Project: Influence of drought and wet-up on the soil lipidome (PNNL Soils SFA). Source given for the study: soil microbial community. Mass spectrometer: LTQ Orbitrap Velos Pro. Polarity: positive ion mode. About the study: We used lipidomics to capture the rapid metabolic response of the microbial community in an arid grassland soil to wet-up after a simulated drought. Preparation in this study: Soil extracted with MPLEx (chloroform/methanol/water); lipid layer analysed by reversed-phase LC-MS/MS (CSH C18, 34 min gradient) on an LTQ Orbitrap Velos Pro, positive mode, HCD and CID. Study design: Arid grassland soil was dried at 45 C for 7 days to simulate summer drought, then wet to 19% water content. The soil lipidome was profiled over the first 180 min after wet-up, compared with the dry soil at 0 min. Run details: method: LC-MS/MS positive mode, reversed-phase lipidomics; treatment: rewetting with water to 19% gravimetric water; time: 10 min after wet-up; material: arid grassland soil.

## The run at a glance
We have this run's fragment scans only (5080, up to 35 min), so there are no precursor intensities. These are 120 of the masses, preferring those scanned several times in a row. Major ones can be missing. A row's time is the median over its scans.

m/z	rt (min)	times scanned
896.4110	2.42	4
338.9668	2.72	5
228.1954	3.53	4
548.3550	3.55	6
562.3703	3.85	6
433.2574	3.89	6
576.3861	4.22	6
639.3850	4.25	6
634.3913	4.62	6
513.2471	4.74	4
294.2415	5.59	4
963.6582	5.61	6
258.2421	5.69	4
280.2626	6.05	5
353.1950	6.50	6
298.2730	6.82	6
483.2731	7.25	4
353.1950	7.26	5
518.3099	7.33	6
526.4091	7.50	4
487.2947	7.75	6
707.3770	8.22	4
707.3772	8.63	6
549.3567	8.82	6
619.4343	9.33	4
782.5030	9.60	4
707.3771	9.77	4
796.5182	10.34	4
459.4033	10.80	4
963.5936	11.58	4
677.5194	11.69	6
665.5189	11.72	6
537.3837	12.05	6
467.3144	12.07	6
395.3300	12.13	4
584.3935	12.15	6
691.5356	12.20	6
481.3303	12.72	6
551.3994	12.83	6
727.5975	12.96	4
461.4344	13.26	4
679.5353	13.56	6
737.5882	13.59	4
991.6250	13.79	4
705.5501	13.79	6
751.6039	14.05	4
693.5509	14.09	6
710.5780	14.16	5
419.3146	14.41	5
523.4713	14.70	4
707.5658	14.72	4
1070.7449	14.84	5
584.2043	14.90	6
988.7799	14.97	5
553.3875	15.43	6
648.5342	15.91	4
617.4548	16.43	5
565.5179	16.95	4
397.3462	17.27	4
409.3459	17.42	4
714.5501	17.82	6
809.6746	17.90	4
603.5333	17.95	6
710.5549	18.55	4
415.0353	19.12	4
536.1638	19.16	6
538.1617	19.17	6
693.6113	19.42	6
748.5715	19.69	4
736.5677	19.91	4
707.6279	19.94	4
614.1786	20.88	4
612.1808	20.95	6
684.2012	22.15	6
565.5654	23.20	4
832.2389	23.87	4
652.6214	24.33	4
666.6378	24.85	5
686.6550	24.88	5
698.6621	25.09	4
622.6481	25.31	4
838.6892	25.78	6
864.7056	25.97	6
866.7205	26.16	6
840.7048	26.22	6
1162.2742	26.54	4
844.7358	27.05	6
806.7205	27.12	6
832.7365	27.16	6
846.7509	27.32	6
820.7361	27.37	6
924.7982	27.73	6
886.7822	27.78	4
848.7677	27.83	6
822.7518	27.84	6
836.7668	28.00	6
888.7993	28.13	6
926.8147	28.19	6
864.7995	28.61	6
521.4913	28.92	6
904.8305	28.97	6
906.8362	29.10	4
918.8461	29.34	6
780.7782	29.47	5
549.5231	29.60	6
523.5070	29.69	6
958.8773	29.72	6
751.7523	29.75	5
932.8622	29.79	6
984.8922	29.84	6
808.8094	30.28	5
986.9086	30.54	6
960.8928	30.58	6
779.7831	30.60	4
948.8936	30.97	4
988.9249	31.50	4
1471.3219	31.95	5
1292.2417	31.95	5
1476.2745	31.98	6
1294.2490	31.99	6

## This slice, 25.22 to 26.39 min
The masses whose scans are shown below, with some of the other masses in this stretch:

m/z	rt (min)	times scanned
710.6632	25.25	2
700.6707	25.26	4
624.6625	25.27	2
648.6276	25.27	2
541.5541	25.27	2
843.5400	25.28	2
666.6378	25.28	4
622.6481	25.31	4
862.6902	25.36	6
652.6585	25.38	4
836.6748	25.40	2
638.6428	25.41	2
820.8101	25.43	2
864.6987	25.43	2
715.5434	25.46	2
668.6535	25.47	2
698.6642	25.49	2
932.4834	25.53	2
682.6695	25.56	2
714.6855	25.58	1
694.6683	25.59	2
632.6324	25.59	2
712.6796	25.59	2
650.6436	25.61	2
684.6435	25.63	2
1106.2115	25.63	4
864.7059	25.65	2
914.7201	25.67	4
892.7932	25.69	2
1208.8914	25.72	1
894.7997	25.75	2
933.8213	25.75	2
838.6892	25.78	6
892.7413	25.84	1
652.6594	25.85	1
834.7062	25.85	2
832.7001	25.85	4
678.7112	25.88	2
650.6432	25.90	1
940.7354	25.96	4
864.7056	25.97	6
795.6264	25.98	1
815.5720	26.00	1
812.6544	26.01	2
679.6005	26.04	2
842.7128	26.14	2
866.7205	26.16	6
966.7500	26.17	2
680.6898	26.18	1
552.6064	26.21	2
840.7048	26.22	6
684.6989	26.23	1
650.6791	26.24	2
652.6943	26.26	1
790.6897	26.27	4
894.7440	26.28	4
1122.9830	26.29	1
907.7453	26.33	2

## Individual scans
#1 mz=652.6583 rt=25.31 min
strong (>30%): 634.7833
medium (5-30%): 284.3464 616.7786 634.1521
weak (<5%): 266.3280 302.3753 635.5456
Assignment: Composition C42H86NO3+; not identified further. A better scan would help confirm this. Much of the strong signal is not assigned to this ion.

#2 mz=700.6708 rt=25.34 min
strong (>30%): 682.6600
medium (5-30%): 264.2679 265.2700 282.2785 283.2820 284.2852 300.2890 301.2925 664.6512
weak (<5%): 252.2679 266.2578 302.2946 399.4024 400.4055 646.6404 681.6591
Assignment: Ion formula probably C43H88NO5+. What was isolated is the M+2 isotope of that ion.

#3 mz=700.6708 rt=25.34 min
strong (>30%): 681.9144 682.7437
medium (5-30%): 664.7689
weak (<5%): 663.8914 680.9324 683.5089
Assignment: Composition C43H88NO5+; not identified further. What was isolated is the M+2 isotope of that ion.

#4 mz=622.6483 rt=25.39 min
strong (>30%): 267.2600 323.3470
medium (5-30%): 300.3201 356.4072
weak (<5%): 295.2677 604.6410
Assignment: Ion formula probably C41H84NO2+. A better scan would help confirm this. Much of the strong signal is not assigned to this ion.

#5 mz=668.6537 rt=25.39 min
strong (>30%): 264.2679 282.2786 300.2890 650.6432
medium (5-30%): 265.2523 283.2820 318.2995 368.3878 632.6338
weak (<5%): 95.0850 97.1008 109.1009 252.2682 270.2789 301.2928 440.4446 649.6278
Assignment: Probably Cer 42:0;O3, C42H85NO4, as [M+H]+.
Peak assignments:
- 252.2682 C17H34N+
- 264.2679 C18H34N+
- 265.2523 C18H33O+
- 282.2786 C18H36NO+
- 300.2890 C18H38NO2+
- 318.2995 C18H40NO3+
- 368.3878 C24H50NO+
- 632.6338 C42H82NO2+ (loss of 2 H2O)
- 650.6432 C42H84NO3+ (loss of H2O)

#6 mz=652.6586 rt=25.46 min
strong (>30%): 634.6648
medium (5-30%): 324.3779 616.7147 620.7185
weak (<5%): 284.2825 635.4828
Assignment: Ion formula probably C42H86NO3+. Much of the strong signal is not assigned to this ion.

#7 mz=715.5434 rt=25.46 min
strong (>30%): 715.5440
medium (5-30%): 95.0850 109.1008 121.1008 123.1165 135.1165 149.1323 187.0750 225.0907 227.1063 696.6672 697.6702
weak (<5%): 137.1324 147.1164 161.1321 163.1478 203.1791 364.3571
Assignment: Ion formula probably C51H71O2+.
Peak assignments:
- 95.0850 C7H11+
- 109.1008 C8H13+
- 121.1008 C9H13+
- 123.1165 C9H15+
- 135.1165 C10H15+
- 137.1324 C10H17+
- 147.1164 C11H15+
- 149.1323 C11H17+
- 161.1321 C12H17+
- 163.1478 C12H19+
- 187.0750 C12H11O2+
- 203.1791 C15H23+
- 225.0907 C15H13O2+
- 227.1063 C15H15O2+
- 715.5440 C51H71O2+ (precursor)

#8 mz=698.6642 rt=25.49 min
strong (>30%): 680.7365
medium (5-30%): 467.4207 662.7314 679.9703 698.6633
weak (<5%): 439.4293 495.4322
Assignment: Composition C43H88NO5+; not identified further. A better scan would help confirm this. Much of the strong signal is not assigned to this ion.

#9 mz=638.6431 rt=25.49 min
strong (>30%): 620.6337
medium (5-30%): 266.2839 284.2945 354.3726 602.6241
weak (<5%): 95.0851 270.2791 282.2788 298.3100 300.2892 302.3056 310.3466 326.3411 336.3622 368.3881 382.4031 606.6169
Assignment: Probably Cer 41:0;O2, C41H83NO3, as [M+H]+.
Peak assignments:
- 266.2839 C18H36N+
- 284.2945 C18H38NO+
- 354.3726 C23H48NO+
- 602.6241 C41H80NO+ (loss of 2 H2O)
- 620.6337 C41H82NO2+ (loss of H2O)

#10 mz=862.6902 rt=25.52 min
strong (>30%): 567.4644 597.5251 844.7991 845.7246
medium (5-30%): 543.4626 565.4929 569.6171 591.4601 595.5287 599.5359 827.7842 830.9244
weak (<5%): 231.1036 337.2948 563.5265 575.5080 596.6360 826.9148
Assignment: Ion formula probably C55H92NO6+.

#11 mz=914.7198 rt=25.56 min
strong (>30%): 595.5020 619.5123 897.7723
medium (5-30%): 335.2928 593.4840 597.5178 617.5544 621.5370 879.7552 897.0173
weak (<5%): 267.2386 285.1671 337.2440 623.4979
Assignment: Ion formula probably C59H96NO6+. Much of the strong signal is not assigned to this ion.

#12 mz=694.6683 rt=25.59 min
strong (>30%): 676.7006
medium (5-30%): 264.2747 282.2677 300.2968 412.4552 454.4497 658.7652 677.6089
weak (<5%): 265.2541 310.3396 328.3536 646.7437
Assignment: Composition C44H88NO4+; not identified further. A better scan would help confirm this. Much of the strong signal is not assigned to this ion.

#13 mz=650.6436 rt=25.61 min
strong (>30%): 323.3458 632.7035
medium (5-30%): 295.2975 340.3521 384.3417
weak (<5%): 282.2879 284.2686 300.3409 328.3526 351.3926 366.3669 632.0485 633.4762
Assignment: Ion formula probably C42H84NO3+. A better scan would help confirm this.

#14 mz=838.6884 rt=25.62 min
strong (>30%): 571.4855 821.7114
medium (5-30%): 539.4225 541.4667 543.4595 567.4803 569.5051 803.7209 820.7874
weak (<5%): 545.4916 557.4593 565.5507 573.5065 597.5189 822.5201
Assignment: Composition C53H92NO6+; not identified further. A better scan would help confirm this. Much of the strong signal is not assigned to this ion.

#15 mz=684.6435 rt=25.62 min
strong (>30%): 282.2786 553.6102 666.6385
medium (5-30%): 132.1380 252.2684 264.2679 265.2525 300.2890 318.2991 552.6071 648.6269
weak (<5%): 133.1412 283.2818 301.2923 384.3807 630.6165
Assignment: Likely inorganic or metal-containing ion. A better scan would help confirm this.

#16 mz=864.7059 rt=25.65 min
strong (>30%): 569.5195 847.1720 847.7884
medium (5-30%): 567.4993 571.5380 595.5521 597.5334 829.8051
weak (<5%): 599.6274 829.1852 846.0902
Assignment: Composition C55H94NO6+; not identified further. A better scan would help confirm this. Much of the strong signal is not assigned to this ion.

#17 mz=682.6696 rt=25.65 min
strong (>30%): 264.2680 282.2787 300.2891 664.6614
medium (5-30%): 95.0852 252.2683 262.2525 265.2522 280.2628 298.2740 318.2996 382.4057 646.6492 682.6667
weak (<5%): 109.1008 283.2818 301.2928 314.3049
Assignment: Composition C43H88NO4+; not identified further.
Peak assignments:
- 95.0852 C7H11+
- 109.1008 C8H13+
- 252.2683 C17H34N+
- 262.2525 C18H32N+
- 264.2680 C18H34N+
- 265.2522 C18H33O+
- 280.2628 C18H34NO+
- 282.2787 C18H36NO+
- 298.2740 C18H36NO2+
- 300.2891 C18H38NO2+
- 318.2996 C18H40NO3+
- 646.6492 C43H84NO2+ (loss of 2 H2O)
- 682.6667 C43H88NO4+ (precursor)

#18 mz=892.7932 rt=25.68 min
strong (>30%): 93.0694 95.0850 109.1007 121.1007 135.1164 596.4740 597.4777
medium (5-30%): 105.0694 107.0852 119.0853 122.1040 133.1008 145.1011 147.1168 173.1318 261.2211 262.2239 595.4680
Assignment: Low-mass fragments fit 173.1318 C13H17+, 147.1168 C11H15+, 145.1011 C11H13+, 135.1164 C10H15+, 133.1008 C10H13+, 121.1007 C9H13+, 119.0853 C9H11+, 109.1007 C8H13+, 107.0852 C8H11+, 105.0694 C8H9+, 95.0850 C7H11+, 93.0694 C7H9+. No formula scored well. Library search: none.

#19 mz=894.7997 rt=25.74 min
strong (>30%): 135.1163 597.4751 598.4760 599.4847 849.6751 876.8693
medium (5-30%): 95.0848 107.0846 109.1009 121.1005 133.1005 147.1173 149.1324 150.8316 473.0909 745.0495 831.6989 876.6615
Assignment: Low-mass fragments fit 149.1324 C11H17+, 135.1163 C10H15+, 133.1005 C10H13+, 121.1005 C9H13+, 109.1009 C8H13+, 95.0848 C7H11+. No formula scored well. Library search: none.

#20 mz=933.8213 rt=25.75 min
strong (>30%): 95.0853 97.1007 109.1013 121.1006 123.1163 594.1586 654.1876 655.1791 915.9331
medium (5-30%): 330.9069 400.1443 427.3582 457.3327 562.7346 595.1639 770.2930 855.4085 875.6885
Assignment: Low-mass fragments fit 123.1163 C9H15+, 121.1006 C9H13+, 109.1013 C8H13+, 97.1007 C7H13+, 95.0853 C7H11+. No formula scored well. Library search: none.

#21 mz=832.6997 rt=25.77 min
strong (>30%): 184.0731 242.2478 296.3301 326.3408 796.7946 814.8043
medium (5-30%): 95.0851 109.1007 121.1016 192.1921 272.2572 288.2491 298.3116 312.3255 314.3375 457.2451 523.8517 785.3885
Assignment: Low-mass fragments fit 109.1007 C8H13+, 95.0851 C7H11+. No formula scored well. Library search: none.

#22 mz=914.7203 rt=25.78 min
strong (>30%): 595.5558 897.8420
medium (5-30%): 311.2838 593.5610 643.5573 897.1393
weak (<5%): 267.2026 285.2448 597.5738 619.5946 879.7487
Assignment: Ion formula probably C59H96NO6+.

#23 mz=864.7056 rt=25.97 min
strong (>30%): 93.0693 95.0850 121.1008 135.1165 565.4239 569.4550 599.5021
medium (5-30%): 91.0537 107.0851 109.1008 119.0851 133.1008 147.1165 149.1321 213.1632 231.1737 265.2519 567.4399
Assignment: [M+NH4]+ of TG 52:8, C55H90O6 (rule-based lipid annotation).
Peak assignments:
- 91.0537 C7H7+
- 93.0693 C7H9+
- 95.0850 C7H11+
- 107.0851 C8H11+
- 109.1008 C8H13+
- 119.0851 C9H11+
- 121.1008 C9H13+
- 133.1008 C10H13+
- 135.1165 C10H15+
- 147.1165 C11H15+
- 149.1321 C11H17+
- 213.1632 C16H21+
- 231.1737 C16H23O+
- 265.2519 C18H33O+
- 565.4239 C37H57O4+
- 567.4399 C37H59O4+
- 569.4550 C37H61O4+
- 599.5021 C39H67O4+

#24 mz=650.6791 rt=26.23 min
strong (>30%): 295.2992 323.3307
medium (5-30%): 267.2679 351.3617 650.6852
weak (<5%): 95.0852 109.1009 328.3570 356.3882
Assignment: Ion formula probably C43H88NO2+.
Peak assignments:
- 267.2679 C18H35O+
- 295.2992 C20H39O+
- 323.3307 C22H43O+
- 351.3617 C24H47O+
- 650.6852 C43H88NO2+ (precursor)

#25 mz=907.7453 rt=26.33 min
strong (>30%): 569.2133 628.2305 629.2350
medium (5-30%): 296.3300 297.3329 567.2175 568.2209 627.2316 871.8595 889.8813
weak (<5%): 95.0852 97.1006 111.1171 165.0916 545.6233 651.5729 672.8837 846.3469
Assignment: Composition C57H99N2O6+; not identified further. Another ion of the same compound would help confirm this. Much of the strong signal is not assigned to this ion.

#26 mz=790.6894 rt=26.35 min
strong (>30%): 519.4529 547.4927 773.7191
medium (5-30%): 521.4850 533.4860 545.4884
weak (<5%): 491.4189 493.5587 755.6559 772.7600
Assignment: Composition C49H92NO6+; not identified further. A better scan would help confirm this.

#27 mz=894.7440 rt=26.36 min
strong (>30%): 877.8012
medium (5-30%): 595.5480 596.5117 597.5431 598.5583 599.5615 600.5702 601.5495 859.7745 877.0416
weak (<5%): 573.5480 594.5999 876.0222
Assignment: Ion formula probably C57H98NO6+. What was isolated is the M+2 isotope of that ion.

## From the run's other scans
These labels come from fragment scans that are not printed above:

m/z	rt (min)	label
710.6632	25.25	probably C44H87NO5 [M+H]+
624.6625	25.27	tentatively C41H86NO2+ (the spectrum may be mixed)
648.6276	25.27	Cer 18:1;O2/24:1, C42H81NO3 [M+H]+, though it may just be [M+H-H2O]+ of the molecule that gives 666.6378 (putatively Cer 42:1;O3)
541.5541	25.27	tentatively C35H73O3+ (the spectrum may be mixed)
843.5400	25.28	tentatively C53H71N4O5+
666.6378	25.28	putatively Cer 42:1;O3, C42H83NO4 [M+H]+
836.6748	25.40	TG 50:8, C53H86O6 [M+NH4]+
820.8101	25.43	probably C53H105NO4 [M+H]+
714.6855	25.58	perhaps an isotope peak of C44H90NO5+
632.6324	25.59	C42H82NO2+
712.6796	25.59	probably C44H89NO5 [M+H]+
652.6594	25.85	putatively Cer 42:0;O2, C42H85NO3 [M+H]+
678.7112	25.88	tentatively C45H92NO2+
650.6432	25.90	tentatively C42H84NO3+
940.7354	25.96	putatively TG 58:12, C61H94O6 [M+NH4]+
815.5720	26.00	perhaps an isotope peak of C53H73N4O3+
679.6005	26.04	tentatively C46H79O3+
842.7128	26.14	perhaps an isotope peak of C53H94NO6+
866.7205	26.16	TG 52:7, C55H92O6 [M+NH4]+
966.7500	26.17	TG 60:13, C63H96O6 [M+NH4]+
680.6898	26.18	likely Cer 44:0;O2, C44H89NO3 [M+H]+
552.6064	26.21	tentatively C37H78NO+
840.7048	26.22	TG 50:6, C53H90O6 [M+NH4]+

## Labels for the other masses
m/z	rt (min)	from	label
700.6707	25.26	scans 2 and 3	perhaps an isotope peak of C43H88NO5+
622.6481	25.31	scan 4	tentatively C41H84NO2+ (the spectrum may be mixed)
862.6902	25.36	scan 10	tentatively C55H92NO6+
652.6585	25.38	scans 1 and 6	probably C42H86NO3+ (the spectrum may be mixed)
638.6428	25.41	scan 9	likely Cer 41:0;O2, C41H83NO3 [M+H]+
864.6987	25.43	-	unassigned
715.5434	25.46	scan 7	tentatively C51H71O2+
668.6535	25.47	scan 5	likely Cer 42:0;O3, C42H85NO4 [M+H]+
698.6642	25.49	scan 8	probably C43H88NO5+ (the spectrum may be mixed)
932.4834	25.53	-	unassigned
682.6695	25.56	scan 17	C43H88NO4+
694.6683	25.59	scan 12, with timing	probably [M+H-H2O]+ of the molecule that gives 712.6796 (C44H89NO5)
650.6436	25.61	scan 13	tentatively C42H84NO3+
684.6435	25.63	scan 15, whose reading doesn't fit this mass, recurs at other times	unassigned (perhaps background, or a peak's tail)
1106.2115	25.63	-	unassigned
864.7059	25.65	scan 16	probably C55H94NO6+ (the spectrum may be mixed)
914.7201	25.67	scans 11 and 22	tentatively C59H96NO6+ (the spectrum may be mixed)
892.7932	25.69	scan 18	unassigned
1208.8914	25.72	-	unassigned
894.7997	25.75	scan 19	unassigned
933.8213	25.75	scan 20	unassigned
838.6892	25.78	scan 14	probably C53H92NO6+ (the spectrum may be mixed)
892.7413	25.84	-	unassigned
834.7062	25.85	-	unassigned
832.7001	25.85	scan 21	unassigned
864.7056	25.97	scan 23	TG 52:8, C55H90O6 [M+NH4]+
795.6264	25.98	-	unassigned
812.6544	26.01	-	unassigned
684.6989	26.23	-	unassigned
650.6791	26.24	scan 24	tentatively C43H88NO2+
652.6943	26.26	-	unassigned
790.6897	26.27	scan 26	probably C49H92NO6+
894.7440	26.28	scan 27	perhaps an isotope peak of C57H98NO6+
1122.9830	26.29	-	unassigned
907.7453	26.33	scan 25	probably C57H99N2O6+ (the spectrum may be mixed)

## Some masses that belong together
- At 25.59 min, 2 masses probably come from one molecule, C44H89NO5: 712.6796 [M+H]+ and 694.6683 [M+H-H2O]+.